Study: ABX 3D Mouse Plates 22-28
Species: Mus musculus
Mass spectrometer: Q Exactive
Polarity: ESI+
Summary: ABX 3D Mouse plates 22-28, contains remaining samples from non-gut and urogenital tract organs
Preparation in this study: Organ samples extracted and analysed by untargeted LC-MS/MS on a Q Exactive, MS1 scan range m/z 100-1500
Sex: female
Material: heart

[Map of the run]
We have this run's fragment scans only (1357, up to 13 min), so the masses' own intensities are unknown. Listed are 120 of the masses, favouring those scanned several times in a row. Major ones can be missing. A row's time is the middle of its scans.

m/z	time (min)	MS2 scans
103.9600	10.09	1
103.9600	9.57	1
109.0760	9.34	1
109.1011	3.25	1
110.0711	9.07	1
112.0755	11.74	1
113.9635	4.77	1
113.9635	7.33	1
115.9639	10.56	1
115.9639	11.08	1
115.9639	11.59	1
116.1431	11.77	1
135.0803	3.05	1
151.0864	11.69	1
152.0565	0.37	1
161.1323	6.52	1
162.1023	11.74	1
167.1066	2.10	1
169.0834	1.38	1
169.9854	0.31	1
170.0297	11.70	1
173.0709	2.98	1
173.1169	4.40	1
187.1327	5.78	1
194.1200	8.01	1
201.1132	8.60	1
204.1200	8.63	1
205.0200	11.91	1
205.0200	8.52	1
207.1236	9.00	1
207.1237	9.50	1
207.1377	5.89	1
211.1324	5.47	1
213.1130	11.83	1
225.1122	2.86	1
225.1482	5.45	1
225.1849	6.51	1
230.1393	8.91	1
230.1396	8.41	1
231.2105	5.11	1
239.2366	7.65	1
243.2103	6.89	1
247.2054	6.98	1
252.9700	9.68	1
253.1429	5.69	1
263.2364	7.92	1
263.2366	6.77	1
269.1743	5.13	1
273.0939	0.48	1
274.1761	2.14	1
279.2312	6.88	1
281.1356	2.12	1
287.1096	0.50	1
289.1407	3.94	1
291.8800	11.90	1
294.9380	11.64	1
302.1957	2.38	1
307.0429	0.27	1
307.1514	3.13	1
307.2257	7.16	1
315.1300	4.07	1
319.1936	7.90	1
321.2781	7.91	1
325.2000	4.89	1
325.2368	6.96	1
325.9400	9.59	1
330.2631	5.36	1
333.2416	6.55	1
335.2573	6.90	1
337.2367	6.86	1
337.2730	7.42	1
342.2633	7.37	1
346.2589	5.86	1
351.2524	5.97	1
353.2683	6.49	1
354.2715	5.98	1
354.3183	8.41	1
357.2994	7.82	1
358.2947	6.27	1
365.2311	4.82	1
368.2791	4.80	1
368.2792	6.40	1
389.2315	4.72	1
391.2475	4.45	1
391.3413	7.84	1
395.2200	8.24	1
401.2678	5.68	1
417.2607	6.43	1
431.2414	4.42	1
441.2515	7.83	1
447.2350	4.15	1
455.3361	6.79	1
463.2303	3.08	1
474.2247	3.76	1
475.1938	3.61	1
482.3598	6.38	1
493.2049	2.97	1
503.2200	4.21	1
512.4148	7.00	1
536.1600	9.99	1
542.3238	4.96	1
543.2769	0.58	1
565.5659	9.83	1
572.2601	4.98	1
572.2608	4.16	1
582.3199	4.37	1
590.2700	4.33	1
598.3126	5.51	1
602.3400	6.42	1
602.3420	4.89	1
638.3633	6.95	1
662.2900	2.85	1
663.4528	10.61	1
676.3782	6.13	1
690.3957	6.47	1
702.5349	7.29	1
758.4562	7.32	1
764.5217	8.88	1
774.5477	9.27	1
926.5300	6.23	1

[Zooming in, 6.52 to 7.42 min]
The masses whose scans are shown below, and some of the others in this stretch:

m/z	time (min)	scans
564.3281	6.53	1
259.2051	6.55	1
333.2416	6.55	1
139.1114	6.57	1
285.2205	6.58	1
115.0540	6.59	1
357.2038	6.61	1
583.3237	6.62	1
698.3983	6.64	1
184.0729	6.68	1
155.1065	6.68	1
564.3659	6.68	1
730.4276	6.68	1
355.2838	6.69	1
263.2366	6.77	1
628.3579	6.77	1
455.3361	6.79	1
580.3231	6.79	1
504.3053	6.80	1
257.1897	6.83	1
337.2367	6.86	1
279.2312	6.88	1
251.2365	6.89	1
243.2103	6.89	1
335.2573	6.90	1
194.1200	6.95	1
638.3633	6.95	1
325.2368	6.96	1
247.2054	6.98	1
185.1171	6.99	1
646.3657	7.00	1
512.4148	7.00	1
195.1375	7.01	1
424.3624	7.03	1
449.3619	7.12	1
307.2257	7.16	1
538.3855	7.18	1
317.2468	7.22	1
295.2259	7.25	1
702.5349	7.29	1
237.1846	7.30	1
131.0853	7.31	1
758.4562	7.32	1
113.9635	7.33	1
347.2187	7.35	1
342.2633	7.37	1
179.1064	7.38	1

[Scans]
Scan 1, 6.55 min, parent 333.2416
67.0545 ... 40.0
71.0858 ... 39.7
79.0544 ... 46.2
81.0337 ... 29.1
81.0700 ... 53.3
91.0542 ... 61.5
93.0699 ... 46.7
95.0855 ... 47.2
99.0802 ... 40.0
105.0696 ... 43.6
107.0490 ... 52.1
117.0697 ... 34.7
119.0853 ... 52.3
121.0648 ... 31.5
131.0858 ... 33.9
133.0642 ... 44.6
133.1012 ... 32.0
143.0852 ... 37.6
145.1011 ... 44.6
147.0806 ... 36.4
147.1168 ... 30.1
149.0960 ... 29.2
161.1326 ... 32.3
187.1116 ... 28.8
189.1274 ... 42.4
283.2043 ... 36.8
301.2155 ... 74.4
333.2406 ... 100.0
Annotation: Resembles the [M+H]+ spectrum of 9-hydroxy-1,4a-dimethyl-7-propan-2-yl-2,3,4,9,10,10a-hexahydrophenanthrene-1-carboxylic acid (CC(C)c1ccc2c(c1)C(O)CC1C(C)(C(=O)O)CCCC21C, m/z 317.2111); the precursor differs by +CH4. Formula C21H32O3, [M+H]+. The formula is firmer than the structure.
Assigned peaks: 333.2406 C21H33O3+ precursor | 189.1274 C13H17O+ | 187.1116 C13H15O+ | 161.1326 C12H17+ | 149.0960 C10H13O+ | 147.1168 C11H15+ | 147.0806 C10H11O+ | 145.1011 C11H13+ | 143.0852 C11H11+ | 133.1012 C10H13+ | 133.0642 C9H9O+ | 131.0858 C10H11+ | 121.0648 C8H9O+ | 119.0853 C9H11+ | 117.0697 C9H9+ | 105.0696 C8H9+ | 95.0855 C7H11+ | 93.0699 C7H9+ | 91.0542 C7H7+ | 81.0700 C6H9+ | 79.0544 C6H7+ | 71.0858 C5H11+ | 67.0545 C5H7+

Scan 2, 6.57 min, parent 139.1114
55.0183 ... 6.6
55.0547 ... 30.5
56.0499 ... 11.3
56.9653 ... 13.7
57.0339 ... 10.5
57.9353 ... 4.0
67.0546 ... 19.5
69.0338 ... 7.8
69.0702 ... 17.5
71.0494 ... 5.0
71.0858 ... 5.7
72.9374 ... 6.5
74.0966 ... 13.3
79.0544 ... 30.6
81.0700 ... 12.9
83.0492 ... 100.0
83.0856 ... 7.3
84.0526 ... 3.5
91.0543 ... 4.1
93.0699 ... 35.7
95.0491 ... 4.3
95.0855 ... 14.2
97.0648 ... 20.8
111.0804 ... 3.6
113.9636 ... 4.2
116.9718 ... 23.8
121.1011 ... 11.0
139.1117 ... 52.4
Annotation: Composition C9H15O+; not identified further.
Assigned peaks: 139.1117 C9H15O+ precursor | 121.1011 C9H13+ loss of H2O | 97.0648 C6H9O+ loss of C3H6 | 95.0855 C7H11+ loss of C2H4O | 95.0491 C6H7O+ loss of C3H8 | 93.0699 C7H9+ loss of C2H6O | 91.0543 C7H7+ | 83.0856 C6H11+ loss of C3H4O | 83.0492 C5H7O+ loss of C4H8 | 81.0700 C6H9+ loss of C3H6O | 79.0544 C6H7+ loss of C3H8O | 71.0858 C5H11+ loss of C4H4O | 71.0494 C4H7O+ loss of C5H8 | 69.0702 C5H9+ loss of C4H6O | 69.0338 C4H5O+ loss of C5H10 | 67.0546 C5H7+ loss of C4H8O | 57.0339 C3H5O+ loss of C6H10 | 55.0547 C4H7+ loss of C5H8O | 55.0183 C3H3O+ loss of C6H12

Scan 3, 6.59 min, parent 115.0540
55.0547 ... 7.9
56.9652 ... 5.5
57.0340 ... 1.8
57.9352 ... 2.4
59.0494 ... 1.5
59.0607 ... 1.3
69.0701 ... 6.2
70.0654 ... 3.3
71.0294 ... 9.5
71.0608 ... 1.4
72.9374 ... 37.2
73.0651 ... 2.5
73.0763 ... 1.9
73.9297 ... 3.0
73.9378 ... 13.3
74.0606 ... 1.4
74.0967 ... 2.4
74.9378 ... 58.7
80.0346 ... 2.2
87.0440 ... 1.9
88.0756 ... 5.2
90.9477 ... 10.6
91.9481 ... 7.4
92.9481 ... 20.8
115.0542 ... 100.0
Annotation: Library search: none. No confident formula.

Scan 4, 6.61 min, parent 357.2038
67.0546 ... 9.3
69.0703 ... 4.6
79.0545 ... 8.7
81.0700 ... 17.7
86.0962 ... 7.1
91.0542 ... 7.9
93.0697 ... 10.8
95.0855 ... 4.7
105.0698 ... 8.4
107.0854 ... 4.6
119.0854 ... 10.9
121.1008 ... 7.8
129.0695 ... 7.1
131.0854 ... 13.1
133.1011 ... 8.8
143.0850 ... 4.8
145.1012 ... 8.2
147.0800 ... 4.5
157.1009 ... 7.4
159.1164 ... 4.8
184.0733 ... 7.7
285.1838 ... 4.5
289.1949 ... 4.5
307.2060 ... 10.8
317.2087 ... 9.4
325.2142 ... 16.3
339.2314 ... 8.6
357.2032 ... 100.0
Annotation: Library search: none. No confident formula. Low-mass fragments fit 159.1164 C12H15+, 157.1009 C12H13+, 145.1012 C11H13+, 143.0850 C11H11+, 133.1011 C10H13+, 131.0854 C10H11+, 129.0695 C10H9+, 121.1008 C9H13+, 119.0854 C9H11+, 107.0854 C8H11+, 105.0698 C8H9+, 95.0855 C7H11+, 93.0697 C7H9+, 91.0542 C7H7+, 86.0962 C5H12N+, 81.0700 C6H9+, 79.0545 C6H7+, 69.0703 C5H9+, 67.0546 C5H7+.

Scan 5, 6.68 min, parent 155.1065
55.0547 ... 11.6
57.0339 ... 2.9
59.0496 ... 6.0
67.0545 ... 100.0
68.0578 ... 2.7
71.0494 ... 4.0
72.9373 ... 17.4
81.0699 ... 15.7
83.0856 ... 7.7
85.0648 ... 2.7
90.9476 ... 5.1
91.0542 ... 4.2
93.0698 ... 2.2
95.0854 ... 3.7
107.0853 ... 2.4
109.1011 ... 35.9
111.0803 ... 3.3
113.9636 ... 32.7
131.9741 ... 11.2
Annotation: Likely formula C9H14O2 ([M+H]+, ion C9H15O2+).
Assigned peaks: 109.1011 C8H13+ loss of CH2O2 | 91.0542 C7H7+ | 83.0856 C6H11+ loss of C3H4O2 | 81.0699 C6H9+ loss of C3H6O2 | 71.0494 C4H7O+ loss of C5H8O | 67.0545 C5H7+ loss of C4H8O2 | 59.0496 C3H7O+ loss of C6H8O | 55.0547 C4H7+

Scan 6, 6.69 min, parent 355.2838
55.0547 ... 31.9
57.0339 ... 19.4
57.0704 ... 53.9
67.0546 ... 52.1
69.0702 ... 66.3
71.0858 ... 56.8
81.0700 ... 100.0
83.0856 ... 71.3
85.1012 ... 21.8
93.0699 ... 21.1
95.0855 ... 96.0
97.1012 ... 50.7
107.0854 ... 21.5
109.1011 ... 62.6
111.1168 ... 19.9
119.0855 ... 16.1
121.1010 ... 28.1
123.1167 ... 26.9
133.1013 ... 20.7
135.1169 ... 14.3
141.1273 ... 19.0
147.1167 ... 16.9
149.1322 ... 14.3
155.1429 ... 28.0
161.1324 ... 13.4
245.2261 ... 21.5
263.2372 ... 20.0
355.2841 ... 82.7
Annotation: Likely formula C21H38O4 ([M+H]+, ion C21H39O4+). Class: Fatty Acyls.
Assigned peaks: 355.2841 C21H39O4+ precursor | 263.2372 C18H31O+ loss of C3H8O3 | 245.2261 C18H29+ | 161.1324 C12H17+ | 155.1429 C10H19O+ | 149.1322 C11H17+ | 147.1167 C11H15+ | 141.1273 C9H17O+ | 135.1169 C10H15+ | 133.1013 C10H13+ | 123.1167 C9H15+ | 121.1010 C9H13+ | 119.0855 C9H11+ | 111.1168 C8H15+ | 109.1011 C8H13+ | 107.0854 C8H11+ | 97.1012 C7H13+ | 95.0855 C7H11+ | 93.0699 C7H9+ | 85.1012 C6H13+ | 83.0856 C6H11+ | 81.0700 C6H9+ | 71.0858 C5H11+ | 69.0702 C5H9+ | 67.0546 C5H7+ | 57.0704 C4H9+ | 57.0339 C3H5O+ | 55.0547 C4H7+

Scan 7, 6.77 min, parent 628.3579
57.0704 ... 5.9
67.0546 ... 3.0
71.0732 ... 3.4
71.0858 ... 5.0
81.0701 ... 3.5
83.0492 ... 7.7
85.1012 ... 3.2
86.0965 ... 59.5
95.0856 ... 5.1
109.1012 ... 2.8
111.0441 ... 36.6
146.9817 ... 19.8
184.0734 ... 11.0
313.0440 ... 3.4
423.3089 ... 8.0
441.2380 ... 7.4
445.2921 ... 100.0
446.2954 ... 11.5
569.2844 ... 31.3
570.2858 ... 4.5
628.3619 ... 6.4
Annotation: Lipid PC 22:2;O (C30H56NO9P, [M+Na]+); chains and positions are not fixed.
Assigned peaks: 628.3619 C30H56NNaO9P+ precursor | 569.2844 C27H47NaO9P+ loss of C3H9N | 441.2380 C21H39NaO6P+ | 146.9817 C2H5NaO4P+ | 111.0441 C6H7O2+ | 95.0856 C7H11+ | 86.0965 C5H12N+ | 83.0492 C5H7O+ | 71.0858 C5H11+ | 57.0704 C4H9+

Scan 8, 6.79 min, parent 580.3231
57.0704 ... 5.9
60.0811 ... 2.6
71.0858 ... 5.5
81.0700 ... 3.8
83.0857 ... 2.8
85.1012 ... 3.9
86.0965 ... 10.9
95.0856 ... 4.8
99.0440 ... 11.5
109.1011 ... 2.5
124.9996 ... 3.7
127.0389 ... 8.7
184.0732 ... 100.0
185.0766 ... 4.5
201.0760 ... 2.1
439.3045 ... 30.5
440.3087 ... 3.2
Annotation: Ion formula probably C27H51NO10P+.
Assigned peaks: 439.3045 C25H43O6+ | 184.0732 C5H15NO4P+ | 127.0389 C6H7O3+ | 99.0440 C5H7O2+ | 95.0856 C7H11+ | 86.0965 C5H12N+ | 71.0858 C5H11+ | 57.0704 C4H9+

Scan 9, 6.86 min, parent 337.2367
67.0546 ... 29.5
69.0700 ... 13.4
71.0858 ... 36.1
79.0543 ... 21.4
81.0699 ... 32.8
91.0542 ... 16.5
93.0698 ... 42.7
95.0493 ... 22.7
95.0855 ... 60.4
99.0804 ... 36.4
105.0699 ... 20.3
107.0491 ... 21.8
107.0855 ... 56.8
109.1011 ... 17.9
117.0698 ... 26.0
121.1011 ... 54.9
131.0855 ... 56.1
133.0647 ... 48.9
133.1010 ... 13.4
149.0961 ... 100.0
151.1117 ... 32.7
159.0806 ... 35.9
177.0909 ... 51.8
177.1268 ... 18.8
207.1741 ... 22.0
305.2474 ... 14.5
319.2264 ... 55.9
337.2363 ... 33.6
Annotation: Composition C20H33O4+; not identified further.
Assigned peaks: 337.2363 C20H33O4+ precursor | 319.2264 C20H31O3+ loss of H2O | 207.1741 C14H23O+ | 177.1268 C12H17O+ | 177.0909 C11H13O2+ | 159.0806 C11H11O+ | 151.1117 C10H15O+ | 149.0961 C10H13O+ | 133.1010 C10H13+ | 133.0647 C9H9O+ | 131.0855 C10H11+ | 121.1011 C9H13+ | 117.0698 C9H9+ | 109.1011 C8H13+ | 107.0855 C8H11+ | 107.0491 C7H7O+ | 105.0699 C8H9+ | 99.0804 C6H11O+ | 95.0855 C7H11+ | 95.0493 C6H7O+ | 93.0698 C7H9+ | 91.0542 C7H7+ | 81.0699 C6H9+ | 79.0543 C6H7+ | 71.0858 C5H11+ | 69.0700 C5H9+ | 67.0546 C5H7+

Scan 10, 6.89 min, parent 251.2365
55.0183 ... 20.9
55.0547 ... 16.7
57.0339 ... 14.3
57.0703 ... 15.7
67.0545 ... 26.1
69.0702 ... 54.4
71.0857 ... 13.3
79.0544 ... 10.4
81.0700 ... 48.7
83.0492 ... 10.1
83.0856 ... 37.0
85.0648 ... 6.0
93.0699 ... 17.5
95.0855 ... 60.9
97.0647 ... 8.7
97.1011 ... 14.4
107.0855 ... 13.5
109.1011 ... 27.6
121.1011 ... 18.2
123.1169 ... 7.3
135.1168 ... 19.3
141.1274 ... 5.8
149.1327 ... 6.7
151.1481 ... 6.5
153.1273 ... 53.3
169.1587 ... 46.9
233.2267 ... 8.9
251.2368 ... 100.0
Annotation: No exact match. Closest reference: FA 18:1 ([M+H-H2O]+ 265.2526), shifted by -14.0157 (-CH2). That gives C17H31O+. The link is tentative.
Assigned peaks: 251.2368 C17H31O+ precursor | 233.2267 C17H29+ loss of H2O | 153.1273 C10H17O+ loss of C7H14 | 151.1481 C11H19+ | 149.1327 C11H17+ | 141.1274 C9H17O+ | 135.1168 C10H15+ | 123.1169 C9H15+ | 121.1011 C9H13+ | 109.1011 C8H13+ | 107.0855 C8H11+ | 97.1011 C7H13+ | 97.0647 C6H9O+ | 95.0855 C7H11+ | 93.0699 C7H9+ | 85.0648 C5H9O+ | 83.0856 C6H11+ | 83.0492 C5H7O+ | 81.0700 C6H9+ | 79.0544 C6H7+ | 71.0857 C5H11+ | 69.0702 C5H9+ | 67.0545 C5H7+ | 57.0703 C4H9+ | 57.0339 C3H5O+ | 55.0547 C4H7+

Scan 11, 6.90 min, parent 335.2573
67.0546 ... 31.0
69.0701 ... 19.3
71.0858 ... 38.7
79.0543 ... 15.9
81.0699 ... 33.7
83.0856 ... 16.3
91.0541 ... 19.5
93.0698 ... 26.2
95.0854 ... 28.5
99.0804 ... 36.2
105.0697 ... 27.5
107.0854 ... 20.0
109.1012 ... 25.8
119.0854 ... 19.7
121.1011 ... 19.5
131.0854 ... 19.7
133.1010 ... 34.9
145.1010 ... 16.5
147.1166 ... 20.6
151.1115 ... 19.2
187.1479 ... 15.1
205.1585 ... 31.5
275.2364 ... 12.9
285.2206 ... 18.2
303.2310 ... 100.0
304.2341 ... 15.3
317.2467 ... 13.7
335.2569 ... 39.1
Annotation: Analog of FA 20:4;O; mass difference +14.0157, +CH2. That gives C21H34O3 ([M+H]+). The link is tentative.
Assigned peaks: 335.2569 C21H35O3+ precursor | 317.2467 C21H33O2+ loss of H2O | 303.2310 C20H31O2+ loss of CH4O | 285.2206 C20H29O+ | 205.1585 C14H21O+ | 187.1479 C14H19+ | 147.1166 C11H15+ | 145.1010 C11H13+ | 133.1010 C10H13+ | 131.0854 C10H11+ | 121.1011 C9H13+ | 119.0854 C9H11+ | 109.1012 C8H13+ | 107.0854 C8H11+ | 105.0697 C8H9+ | 99.0804 C6H11O+ | 95.0854 C7H11+ | 93.0698 C7H9+ | 91.0541 C7H7+ | 83.0856 C6H11+ | 81.0699 C6H9+ | 79.0543 C6H7+ | 71.0858 C5H11+ | 69.0701 C5H9+ | 67.0546 C5H7+

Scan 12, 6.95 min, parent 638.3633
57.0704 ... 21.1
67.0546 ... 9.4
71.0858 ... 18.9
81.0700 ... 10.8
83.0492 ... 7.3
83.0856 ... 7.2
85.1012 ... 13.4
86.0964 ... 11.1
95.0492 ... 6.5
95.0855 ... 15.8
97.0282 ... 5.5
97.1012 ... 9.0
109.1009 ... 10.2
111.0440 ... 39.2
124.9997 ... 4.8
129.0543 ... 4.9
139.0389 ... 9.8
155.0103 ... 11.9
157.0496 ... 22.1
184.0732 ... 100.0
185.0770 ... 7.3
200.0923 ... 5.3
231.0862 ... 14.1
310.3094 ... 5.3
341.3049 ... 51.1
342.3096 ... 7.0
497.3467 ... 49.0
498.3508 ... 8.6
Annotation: Composition C30H57NO11P+; not identified further.
Assigned peaks: 497.3467 C28H49O7+ | 341.3049 C21H41O3+ | 310.3094 C20H40NO+ | 231.0862 C10H15O6+ | 200.0923 C9H14NO4+ | 184.0732 C5H15NO4P+ | 157.0496 C7H9O4+ | 155.0103 C3H8O5P+ | 139.0389 C7H7O3+ | 129.0543 C6H9O3+ | 124.9997 C2H6O4P+ | 111.0440 C6H7O2+ | 109.1009 C8H13+ | 97.1012 C7H13+ | 97.0282 C5H5O2+ | 95.0855 C7H11+ | 95.0492 C6H7O+ | 86.0964 C5H12N+ | 85.1012 C6H13+ | 83.0856 C6H11+ | 83.0492 C5H7O+ | 81.0700 C6H9+ | 71.0858 C5H11+ | 67.0546 C5H7+ | 57.0704 C4H9+

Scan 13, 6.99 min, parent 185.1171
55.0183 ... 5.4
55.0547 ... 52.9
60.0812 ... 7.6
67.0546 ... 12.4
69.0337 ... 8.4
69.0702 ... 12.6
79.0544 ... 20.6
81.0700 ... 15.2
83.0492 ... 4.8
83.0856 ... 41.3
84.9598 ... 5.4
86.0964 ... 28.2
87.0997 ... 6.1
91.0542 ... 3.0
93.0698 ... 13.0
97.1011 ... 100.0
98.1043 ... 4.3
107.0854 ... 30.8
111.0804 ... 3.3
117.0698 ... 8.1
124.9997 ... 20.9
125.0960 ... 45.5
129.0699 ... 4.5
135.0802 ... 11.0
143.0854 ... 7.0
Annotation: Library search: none. No confident formula. Losses from the precursor: C2H4O2 to 125.0960. Low-mass fragments fit 125.0960 C8H13O+, 107.0854 C8H11+, 97.1011 C7H13+, 93.0698 C7H9+, 83.0856 C6H11+, 81.0700 C6H9+, 79.0544 C6H7+, 69.0702 C5H9+, 69.0337 C4H5O+, 67.0546 C5H7+, 60.0812 C3H10N+, 55.0547 C4H7+, 55.0183 C3H3O+.

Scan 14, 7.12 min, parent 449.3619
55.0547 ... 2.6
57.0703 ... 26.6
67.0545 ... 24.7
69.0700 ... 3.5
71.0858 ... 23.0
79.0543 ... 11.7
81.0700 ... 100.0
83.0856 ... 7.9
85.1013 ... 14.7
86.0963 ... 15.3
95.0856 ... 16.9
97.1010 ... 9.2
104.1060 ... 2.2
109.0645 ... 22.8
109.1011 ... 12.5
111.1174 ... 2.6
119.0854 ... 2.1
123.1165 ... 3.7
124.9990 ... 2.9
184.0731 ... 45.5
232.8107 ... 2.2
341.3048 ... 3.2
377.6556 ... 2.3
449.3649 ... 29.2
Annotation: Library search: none. No confident formula. Low-mass fragments fit 109.1011 C8H13+, 109.0645 C7H9O+, 97.1010 C7H13+, 95.0856 C7H11+, 86.0963 C5H12N+, 85.1013 C6H13+, 83.0856 C6H11+, 81.0700 C6H9+, 79.0543 C6H7+, 71.0858 C5H11+, 67.0545 C5H7+, 57.0703 C4H9+.

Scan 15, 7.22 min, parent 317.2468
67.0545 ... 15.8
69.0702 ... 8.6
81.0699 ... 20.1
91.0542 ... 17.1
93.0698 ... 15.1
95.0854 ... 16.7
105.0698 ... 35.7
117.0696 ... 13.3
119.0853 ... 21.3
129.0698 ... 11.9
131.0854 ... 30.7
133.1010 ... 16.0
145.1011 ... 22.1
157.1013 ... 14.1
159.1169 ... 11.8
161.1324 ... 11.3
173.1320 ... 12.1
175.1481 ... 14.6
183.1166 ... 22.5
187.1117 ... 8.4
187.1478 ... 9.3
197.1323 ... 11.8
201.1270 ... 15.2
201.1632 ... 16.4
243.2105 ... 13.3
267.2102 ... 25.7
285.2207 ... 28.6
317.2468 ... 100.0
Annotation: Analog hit: 6-pentadeca-1,3,6,9-tetraenyloxan-2-one | CCCCCC=CCC=CCC=CC=CC1CCCC(=O)O1 | [M+H]+ | delta +14.0157 | +CH2. Likely C21H32O2, observed as [M+H]+. Most simply one more CH2 (methylated form or homolog), position undetermined. Treat the relationship as a lead only.
Assigned peaks: 317.2468 C21H33O2+ precursor | 285.2207 C20H29O+ loss of CH4O | 267.2102 C20H27+ | 243.2105 C18H27+ loss of C3H6O2 | 201.1632 C15H21+ | 201.1270 C14H17O+ | 187.1478 C14H19+ | 187.1117 C13H15O+ | 175.1481 C13H19+ | 173.1320 C13H17+ | 161.1324 C12H17+ | 159.1169 C12H15+ | 157.1013 C12H13+ | 145.1011 C11H13+ | 133.1010 C10H13+ | 131.0854 C10H11+ | 129.0698 C10H9+ | 119.0853 C9H11+ | 117.0696 C9H9+ | 105.0698 C8H9+ | 95.0854 C7H11+ | 93.0698 C7H9+ | 91.0542 C7H7+ | 81.0699 C6H9+ | 69.0702 C5H9+ | 67.0545 C5H7+

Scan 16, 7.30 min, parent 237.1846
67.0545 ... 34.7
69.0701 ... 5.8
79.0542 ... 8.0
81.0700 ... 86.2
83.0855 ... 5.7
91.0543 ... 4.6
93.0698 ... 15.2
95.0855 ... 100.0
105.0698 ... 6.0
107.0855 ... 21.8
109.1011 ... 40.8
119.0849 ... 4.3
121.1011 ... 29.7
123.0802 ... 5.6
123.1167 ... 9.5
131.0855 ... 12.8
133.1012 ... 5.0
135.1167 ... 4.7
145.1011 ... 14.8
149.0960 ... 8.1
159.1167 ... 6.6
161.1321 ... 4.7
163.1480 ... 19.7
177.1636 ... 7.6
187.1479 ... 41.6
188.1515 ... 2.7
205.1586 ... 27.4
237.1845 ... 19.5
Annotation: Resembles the [M+H]+ spectrum of FA 18:3 methyl ester (m/z 293.2475); the precursor differs by -C4H8. So [M+H]+ of C15H24O2. Suggests C4H8 fewer (shorter chain). Treat the relationship as a lead only.
Assigned peaks: 237.1845 C15H25O2+ precursor | 205.1586 C14H21O+ loss of CH4O | 187.1479 C14H19+ | 163.1480 C12H19+ loss of C3H6O2 | 161.1321 C12H17+ loss of C3H8O2 | 159.1167 C12H15+ | 149.0960 C10H13O+ loss of C5H12O | 135.1167 C10H15+ | 133.1012 C10H13+ | 123.1167 C9H15+ | 123.0802 C8H11O+ | 121.1011 C9H13+ | 119.0849 C9H11+ | 109.1011 C8H13+ | 107.0855 C8H11+ | 105.0698 C8H9+ | 95.0855 C7H11+ | 93.0698 C7H9+ | 91.0543 C7H7+ | 83.0855 C6H11+ | 81.0700 C6H9+ | 79.0542 C6H7+ | 69.0701 C5H9+ | 67.0545 C5H7+

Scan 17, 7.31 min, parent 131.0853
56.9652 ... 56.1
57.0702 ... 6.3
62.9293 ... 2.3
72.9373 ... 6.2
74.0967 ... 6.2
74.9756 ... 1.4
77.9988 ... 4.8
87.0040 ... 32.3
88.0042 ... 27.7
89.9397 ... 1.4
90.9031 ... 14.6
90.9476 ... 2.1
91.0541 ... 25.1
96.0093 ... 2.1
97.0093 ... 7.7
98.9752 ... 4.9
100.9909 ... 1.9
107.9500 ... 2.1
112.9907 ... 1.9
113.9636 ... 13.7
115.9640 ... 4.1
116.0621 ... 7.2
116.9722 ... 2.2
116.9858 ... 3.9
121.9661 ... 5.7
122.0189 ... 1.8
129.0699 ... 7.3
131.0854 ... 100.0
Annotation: Composition C10H11+; not identified further.

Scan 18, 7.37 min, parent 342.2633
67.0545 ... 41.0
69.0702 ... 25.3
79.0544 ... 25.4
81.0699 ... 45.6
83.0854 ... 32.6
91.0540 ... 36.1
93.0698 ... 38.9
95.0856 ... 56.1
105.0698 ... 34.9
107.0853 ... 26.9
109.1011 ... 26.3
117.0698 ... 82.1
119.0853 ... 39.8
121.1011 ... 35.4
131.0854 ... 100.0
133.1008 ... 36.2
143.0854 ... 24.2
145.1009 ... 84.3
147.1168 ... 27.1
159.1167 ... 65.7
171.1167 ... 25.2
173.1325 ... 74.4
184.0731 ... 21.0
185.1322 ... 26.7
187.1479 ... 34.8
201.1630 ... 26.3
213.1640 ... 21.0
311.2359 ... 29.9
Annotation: Ion formula probably C19H36NO4+.
Assigned peaks: 213.1640 C16H21+ | 187.1479 C14H19+ | 185.1322 C14H17+ | 173.1325 C13H17+ | 171.1167 C13H15+ | 159.1167 C12H15+ | 147.1168 C11H15+ | 145.1009 C11H13+ | 143.0854 C11H11+ | 133.1008 C10H13+ | 131.0854 C10H11+ | 121.1011 C9H13+ | 119.0853 C9H11+ | 117.0698 C9H9+ | 109.1011 C8H13+ | 107.0853 C8H11+ | 105.0698 C8H9+ | 95.0856 C7H11+ | 93.0698 C7H9+ | 91.0540 C7H7+ | 83.0854 C6H11+ | 81.0699 C6H9+ | 79.0544 C6H7+ | 69.0702 C5H9+ | 67.0545 C5H7+

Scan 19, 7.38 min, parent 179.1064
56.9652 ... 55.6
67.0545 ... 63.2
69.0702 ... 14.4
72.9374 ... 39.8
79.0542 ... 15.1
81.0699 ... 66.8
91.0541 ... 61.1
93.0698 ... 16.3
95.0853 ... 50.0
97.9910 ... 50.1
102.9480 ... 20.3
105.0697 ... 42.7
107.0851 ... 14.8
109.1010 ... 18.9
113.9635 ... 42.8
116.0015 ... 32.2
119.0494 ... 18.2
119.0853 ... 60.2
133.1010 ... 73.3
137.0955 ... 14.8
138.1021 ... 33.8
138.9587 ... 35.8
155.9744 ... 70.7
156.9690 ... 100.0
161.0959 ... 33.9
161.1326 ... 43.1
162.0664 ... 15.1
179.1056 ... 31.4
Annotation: Composition C11H15O2+; not identified further.

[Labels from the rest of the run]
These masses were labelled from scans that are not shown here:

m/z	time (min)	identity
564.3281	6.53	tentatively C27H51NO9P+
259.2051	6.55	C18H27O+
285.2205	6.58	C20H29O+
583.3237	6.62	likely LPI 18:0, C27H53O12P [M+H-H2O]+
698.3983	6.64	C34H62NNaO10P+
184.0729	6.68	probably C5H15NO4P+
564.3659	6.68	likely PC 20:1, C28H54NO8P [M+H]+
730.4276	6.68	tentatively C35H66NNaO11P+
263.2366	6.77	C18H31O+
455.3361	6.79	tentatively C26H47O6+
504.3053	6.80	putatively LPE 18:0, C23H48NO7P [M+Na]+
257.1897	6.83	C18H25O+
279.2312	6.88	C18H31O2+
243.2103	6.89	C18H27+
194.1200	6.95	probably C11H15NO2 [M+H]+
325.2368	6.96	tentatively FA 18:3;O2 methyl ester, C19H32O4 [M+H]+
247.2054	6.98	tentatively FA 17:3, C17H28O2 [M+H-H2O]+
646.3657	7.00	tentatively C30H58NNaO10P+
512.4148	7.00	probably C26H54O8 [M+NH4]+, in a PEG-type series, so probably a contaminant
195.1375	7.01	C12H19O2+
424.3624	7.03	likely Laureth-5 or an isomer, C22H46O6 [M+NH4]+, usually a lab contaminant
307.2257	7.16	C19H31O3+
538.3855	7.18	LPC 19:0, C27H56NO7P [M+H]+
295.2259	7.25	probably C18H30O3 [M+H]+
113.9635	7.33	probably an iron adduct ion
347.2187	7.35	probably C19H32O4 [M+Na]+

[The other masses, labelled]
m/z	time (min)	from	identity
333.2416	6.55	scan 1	probably C21H32O3 [M+H]+
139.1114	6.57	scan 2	C9H15O+
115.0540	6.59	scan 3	unassigned
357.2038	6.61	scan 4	unassigned
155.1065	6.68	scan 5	probably C9H14O2 [M+H]+
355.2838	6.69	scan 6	probably C21H38O4 [M+H]+
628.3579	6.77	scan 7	PC 22:2;O, C30H56NO9P [M+Na]+
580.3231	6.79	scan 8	tentatively C27H51NO10P+
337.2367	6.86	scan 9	C20H33O4+
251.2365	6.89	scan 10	C17H31O+
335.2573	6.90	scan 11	probably C21H34O3 [M+H]+
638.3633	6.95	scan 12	C30H57NO11P+
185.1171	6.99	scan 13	unassigned
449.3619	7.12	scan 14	unassigned
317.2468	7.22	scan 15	probably C21H32O2 [M+H]+
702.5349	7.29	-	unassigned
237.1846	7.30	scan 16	probably C15H24O2 [M+H]+
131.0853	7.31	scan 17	probably C10H11+
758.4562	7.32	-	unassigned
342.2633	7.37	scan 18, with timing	probably [M+NH4]+ of the molecule that gives 347.2187 (C19H32O4)
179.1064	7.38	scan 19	probably C11H15O2+

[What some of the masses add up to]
- At 7.35 min, 2 masses probably come from one molecule, C19H32O4: 347.2187 [M+Na]+ and 342.2633 [M+NH4]+.